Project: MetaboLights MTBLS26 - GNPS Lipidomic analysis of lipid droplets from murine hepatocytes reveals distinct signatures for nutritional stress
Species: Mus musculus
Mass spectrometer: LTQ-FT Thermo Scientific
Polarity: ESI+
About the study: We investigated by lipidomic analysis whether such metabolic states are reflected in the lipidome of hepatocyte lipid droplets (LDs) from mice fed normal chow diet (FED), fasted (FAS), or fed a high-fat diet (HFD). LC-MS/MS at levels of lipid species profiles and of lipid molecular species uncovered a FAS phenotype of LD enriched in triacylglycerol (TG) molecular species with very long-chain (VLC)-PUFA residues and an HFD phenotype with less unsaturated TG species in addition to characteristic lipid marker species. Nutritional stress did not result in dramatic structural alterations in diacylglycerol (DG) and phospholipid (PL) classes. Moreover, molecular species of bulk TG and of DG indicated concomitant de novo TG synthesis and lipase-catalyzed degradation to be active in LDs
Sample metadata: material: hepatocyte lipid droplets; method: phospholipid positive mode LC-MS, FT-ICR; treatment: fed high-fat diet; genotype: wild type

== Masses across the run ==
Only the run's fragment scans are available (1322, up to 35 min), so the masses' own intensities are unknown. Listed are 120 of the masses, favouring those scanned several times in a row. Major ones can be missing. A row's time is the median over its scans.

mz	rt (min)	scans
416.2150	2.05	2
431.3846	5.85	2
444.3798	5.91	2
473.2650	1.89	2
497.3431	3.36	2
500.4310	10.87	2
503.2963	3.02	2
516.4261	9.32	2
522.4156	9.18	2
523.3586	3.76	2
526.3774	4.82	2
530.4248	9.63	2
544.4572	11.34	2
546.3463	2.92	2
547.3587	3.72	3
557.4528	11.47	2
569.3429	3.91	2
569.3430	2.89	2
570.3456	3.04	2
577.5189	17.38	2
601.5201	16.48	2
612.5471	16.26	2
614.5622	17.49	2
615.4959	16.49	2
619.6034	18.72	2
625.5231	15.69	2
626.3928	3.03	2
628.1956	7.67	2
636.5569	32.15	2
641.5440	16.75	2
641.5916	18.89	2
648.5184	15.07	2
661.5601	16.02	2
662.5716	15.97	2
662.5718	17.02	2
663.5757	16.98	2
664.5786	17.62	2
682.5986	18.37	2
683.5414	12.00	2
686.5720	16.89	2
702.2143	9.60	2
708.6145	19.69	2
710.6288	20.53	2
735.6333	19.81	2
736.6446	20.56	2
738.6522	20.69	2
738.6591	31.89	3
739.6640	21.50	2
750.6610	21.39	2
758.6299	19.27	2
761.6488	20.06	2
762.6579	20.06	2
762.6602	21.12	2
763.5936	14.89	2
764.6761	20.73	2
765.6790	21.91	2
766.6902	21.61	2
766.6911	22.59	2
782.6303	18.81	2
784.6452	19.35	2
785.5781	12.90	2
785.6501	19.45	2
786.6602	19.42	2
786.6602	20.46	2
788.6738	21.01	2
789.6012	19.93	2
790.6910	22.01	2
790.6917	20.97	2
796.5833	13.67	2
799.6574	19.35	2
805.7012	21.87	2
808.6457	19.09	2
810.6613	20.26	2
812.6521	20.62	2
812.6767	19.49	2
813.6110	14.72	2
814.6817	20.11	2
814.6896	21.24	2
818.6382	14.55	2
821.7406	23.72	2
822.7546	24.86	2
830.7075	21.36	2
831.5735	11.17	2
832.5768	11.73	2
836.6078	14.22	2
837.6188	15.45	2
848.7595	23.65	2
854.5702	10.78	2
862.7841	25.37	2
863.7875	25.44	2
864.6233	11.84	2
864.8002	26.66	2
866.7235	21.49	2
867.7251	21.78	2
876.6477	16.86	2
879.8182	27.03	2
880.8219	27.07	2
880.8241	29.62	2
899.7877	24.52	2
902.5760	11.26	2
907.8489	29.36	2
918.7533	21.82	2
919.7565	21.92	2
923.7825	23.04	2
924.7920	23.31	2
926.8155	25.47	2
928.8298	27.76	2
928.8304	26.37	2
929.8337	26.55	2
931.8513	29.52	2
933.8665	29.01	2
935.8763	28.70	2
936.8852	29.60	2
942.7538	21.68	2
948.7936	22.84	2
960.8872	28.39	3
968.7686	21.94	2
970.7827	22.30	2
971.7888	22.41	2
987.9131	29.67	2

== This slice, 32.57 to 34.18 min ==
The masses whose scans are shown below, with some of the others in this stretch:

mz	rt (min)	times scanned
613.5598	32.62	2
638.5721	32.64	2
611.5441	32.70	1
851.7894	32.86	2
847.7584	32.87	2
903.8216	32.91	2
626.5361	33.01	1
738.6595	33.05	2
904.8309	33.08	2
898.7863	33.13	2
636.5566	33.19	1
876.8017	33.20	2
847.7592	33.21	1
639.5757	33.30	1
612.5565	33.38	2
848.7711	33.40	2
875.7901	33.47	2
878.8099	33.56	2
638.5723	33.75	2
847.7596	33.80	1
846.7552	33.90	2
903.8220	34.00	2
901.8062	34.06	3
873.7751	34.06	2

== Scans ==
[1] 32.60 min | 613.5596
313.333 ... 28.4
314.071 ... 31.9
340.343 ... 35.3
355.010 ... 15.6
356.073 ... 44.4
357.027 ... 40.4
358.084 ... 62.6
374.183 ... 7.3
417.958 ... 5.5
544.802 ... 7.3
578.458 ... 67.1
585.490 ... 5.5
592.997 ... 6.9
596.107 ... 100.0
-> Tentative composition C37H74NO5+. What was isolated is the M+1 isotope of that ion.

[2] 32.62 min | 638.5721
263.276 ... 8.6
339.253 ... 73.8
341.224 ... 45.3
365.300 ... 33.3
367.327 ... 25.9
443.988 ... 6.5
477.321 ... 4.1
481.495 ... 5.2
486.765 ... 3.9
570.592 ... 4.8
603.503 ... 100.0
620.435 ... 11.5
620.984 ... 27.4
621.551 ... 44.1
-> Tentative composition C39H76NO5+. This scan alone may not settle the call.

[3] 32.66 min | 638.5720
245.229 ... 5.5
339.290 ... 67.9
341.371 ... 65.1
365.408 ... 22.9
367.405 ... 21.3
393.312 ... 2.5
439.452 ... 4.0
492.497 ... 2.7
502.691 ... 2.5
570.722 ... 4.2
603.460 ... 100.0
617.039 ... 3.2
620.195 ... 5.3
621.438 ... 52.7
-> Tentative composition C39H76NO5+. Some main peaks are unassigned, so the spectrum may be mixed.

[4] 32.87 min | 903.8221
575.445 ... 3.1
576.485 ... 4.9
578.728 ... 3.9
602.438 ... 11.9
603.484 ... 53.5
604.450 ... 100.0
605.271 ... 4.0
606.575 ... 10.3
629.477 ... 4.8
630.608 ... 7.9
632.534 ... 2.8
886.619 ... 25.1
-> Tentative composition C57H108NO6+. What was isolated is the M+1 isotope of that ion.

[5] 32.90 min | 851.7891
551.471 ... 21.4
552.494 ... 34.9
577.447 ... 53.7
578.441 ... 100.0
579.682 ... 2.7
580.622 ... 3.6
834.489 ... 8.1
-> Tentative composition C53H104NO6+. What was isolated is the M+1 isotope of that ion.

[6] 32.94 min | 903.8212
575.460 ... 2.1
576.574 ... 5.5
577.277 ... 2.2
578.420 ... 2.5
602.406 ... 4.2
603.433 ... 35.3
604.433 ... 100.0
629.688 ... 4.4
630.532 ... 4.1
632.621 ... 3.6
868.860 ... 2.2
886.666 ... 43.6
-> Tentative composition C57H108NO6+. What was isolated is the M+1 isotope of that ion.

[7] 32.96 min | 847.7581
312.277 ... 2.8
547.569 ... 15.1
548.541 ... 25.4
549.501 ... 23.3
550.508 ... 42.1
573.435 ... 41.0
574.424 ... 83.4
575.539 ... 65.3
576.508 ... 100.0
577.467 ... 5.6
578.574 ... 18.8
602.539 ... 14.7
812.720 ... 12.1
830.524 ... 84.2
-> Precursor loses H2O + NH3 to 812.720. Tentative composition C53H100NO6+. What was isolated is the M+1 isotope of that ion.

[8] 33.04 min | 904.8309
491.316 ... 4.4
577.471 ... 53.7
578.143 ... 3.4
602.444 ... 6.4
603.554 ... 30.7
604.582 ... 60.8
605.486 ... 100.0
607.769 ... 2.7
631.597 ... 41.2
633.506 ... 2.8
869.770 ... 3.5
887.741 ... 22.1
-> Ion formula C57H110NO6+; adduct and structure open. This scan alone may not settle the call.

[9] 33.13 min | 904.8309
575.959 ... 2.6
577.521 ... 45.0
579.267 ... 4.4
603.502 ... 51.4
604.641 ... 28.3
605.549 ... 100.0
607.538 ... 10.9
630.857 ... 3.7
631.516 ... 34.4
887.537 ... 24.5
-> Ion formula C57H110NO6+; adduct and structure open. Class: Glycerolipids.

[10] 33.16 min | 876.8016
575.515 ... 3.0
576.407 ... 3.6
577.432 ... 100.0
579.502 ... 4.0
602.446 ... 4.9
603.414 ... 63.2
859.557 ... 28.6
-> Tentative composition C55H106NO6+. This scan alone may not settle the call. Some main peaks are unassigned, so the spectrum may be mixed.

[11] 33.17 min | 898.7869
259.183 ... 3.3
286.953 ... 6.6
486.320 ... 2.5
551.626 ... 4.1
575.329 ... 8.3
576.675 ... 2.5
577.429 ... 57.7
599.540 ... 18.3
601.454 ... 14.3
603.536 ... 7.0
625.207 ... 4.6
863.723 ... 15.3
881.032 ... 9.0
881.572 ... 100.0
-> Tentative composition C57H104NO6+. Some main peaks are unassigned, so the spectrum may be mixed.

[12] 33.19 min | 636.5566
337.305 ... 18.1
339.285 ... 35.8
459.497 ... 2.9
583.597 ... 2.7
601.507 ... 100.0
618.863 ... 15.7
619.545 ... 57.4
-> Tentative composition C39H74NO5+. Some main peaks are unassigned, so the spectrum may be mixed.

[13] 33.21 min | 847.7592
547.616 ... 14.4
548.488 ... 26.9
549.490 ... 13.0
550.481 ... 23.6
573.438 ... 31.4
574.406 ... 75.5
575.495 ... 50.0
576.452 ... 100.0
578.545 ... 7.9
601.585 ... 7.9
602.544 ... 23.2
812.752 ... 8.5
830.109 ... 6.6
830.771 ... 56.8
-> Tentative composition C53H100NO6+. What was isolated is the M+1 isotope of that ion.

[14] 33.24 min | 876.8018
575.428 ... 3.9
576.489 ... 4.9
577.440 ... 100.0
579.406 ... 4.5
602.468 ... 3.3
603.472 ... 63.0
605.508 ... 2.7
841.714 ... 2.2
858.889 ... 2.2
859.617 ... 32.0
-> Tentative composition C55H106NO6+. This scan alone may not settle the call. Some main peaks are unassigned, so the spectrum may be mixed.

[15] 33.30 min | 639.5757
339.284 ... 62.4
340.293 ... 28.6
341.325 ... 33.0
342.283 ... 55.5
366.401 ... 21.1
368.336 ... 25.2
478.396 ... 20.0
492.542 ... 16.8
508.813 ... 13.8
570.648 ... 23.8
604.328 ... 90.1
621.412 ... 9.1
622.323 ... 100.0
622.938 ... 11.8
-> Tentative composition C39H76NO5+. What was isolated is the M+1 isotope of that ion.

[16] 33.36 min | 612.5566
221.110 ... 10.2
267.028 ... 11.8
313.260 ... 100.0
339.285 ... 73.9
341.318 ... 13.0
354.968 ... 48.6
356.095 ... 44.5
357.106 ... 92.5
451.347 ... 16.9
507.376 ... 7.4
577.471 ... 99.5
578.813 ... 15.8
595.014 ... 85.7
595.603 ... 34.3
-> Tentative composition C37H74NO5+. Some main peaks are unassigned, so the spectrum may be mixed.

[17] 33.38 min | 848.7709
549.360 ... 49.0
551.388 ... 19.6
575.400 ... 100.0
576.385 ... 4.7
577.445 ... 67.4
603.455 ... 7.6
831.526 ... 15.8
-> Tentative composition C53H102NO6+. This scan alone may not settle the call. Some main peaks are unassigned, so the spectrum may be mixed.

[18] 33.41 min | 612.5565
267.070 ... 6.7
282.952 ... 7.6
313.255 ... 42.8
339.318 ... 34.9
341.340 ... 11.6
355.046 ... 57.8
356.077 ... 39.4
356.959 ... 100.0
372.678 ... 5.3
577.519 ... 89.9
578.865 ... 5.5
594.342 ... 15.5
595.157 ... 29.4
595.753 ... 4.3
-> Precursor loses H2O + NH3 to 577.519. Tentative composition C37H74NO5+. Some main peaks are unassigned, so the spectrum may be mixed.

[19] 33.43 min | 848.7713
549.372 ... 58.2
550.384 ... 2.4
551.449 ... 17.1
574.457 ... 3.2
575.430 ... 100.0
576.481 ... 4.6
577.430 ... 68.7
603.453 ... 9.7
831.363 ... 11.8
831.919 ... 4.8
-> Tentative composition C53H102NO6+. This scan alone may not settle the call. Some main peaks are unassigned, so the spectrum may be mixed.

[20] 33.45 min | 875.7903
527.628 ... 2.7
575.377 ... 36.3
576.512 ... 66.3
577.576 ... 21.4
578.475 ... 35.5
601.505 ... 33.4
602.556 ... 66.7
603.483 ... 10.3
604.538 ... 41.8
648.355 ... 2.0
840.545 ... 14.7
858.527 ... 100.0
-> Tentative composition C55H104NO6+. What was isolated is the M+1 isotope of that ion.

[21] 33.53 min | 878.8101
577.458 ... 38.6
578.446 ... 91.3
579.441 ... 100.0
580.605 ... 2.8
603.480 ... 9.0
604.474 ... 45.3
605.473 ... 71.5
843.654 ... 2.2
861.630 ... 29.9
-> Tentative composition C55H106NO6+. What was isolated is the M+2 isotope of that ion.

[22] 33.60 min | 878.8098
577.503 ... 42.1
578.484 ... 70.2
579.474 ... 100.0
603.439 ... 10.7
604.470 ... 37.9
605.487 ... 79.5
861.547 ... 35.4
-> Tentative composition C55H106NO6+. What was isolated is the M+2 isotope of that ion.

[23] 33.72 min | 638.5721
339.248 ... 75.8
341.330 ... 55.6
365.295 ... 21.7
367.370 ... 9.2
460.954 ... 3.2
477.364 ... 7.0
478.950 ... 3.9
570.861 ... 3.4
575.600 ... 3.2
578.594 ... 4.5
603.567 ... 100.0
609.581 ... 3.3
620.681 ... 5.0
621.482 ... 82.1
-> Tentative composition C39H76NO5+. This scan alone may not settle the call. Some main peaks are unassigned, so the spectrum may be mixed.

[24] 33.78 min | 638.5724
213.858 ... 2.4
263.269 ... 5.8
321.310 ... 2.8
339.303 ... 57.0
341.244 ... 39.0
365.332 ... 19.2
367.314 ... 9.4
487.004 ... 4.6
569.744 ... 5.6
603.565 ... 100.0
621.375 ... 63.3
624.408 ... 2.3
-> Tentative composition C39H76NO5+. This scan alone may not settle the call. Some main peaks are unassigned, so the spectrum may be mixed.

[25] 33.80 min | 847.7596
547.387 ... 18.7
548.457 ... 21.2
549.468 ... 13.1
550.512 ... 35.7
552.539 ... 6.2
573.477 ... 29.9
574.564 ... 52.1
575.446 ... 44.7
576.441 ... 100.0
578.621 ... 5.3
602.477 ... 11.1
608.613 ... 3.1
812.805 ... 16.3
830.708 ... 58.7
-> Tentative composition C53H100NO6+. What was isolated is the M+1 isotope of that ion.

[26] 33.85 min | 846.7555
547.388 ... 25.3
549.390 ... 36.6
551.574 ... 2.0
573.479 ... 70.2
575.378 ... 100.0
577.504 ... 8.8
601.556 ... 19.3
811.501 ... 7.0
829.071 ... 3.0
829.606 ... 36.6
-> Tentative composition C53H100NO6+. Some main peaks are unassigned, so the spectrum may be mixed.

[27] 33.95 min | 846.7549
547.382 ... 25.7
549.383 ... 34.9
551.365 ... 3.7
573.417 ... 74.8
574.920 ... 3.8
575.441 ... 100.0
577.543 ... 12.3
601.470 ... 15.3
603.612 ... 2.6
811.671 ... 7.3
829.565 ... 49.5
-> Tentative composition C53H100NO6+. This scan alone may not settle the call. Some main peaks are unassigned, so the spectrum may be mixed.

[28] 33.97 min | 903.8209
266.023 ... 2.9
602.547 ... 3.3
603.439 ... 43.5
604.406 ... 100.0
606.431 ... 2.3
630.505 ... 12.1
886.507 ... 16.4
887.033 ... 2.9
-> Tentative composition C57H108NO6+. What was isolated is the M+1 isotope of that ion.

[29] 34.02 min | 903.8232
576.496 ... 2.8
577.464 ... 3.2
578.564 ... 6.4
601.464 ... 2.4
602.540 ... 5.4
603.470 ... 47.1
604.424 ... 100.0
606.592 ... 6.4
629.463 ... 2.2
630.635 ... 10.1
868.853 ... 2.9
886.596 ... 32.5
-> Tentative composition C57H108NO6+. What was isolated is the M+1 isotope of that ion.

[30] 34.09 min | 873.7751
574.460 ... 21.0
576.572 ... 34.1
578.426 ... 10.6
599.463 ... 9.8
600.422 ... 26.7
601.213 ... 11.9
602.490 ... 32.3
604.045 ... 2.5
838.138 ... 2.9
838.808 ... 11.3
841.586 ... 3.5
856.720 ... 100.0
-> Tentative composition C55H102NO6+. What was isolated is the M+1 isotope of that ion.

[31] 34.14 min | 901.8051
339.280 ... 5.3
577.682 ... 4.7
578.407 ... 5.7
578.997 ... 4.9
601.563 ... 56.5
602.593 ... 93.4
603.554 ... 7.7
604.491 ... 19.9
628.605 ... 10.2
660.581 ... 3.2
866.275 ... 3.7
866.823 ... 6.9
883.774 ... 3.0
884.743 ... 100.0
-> Tentative composition C57H106NO6+. What was isolated is the M+1 isotope of that ion.

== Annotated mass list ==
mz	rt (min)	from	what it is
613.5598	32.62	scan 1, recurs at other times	perhaps an isotope peak of C37H74NO5+ (perhaps background, or a peak's tail)
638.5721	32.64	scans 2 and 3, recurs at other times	tentatively C39H76NO5+ (perhaps background, or a peak's tail)
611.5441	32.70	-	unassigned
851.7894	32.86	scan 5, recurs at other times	perhaps an isotope peak of C53H104NO6+ (perhaps background, or a peak's tail)
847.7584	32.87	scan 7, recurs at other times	perhaps an isotope peak of C53H100NO6+ (perhaps background, or a peak's tail)
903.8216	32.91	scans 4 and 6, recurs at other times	perhaps an isotope peak of C57H108NO6+ (perhaps background, or a peak's tail)
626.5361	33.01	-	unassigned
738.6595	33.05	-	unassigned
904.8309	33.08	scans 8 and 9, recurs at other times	probably C57H110NO6+ (perhaps background, or a peak's tail)
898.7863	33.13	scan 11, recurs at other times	tentatively C57H104NO6+ (the spectrum may be mixed) (perhaps background, or a peak's tail)
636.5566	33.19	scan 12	tentatively C39H74NO5+ (the spectrum may be mixed)
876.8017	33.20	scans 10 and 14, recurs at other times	tentatively C55H106NO6+ (the spectrum may be mixed) (perhaps background, or a peak's tail)
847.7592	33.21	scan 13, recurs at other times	perhaps an isotope peak of C53H100NO6+ (perhaps background, or a peak's tail)
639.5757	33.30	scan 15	perhaps an isotope peak of C39H76NO5+
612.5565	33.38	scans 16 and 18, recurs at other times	tentatively C37H74NO5+ (the spectrum may be mixed) (perhaps background, or a peak's tail)
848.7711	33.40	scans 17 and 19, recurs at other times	tentatively C53H102NO6+ (the spectrum may be mixed) (perhaps background, or a peak's tail)
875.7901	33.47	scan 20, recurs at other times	perhaps an isotope peak of C55H104NO6+ (perhaps background, or a peak's tail)
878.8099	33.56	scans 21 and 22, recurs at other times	perhaps an isotope peak of C55H106NO6+ (perhaps background, or a peak's tail)
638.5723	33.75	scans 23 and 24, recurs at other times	tentatively C39H76NO5+ (the spectrum may be mixed) (perhaps background, or a peak's tail)
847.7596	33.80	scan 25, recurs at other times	perhaps an isotope peak of C53H100NO6+ (perhaps background, or a peak's tail)
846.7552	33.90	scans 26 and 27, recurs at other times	tentatively C53H100NO6+ (the spectrum may be mixed) (perhaps background, or a peak's tail)
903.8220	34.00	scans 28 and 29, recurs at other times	perhaps an isotope peak of C57H108NO6+ (perhaps background, or a peak's tail)
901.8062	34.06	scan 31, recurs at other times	perhaps an isotope peak of C57H106NO6+ (perhaps background, or a peak's tail)
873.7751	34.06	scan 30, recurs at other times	perhaps an isotope peak of C55H102NO6+ (perhaps background, or a peak's tail)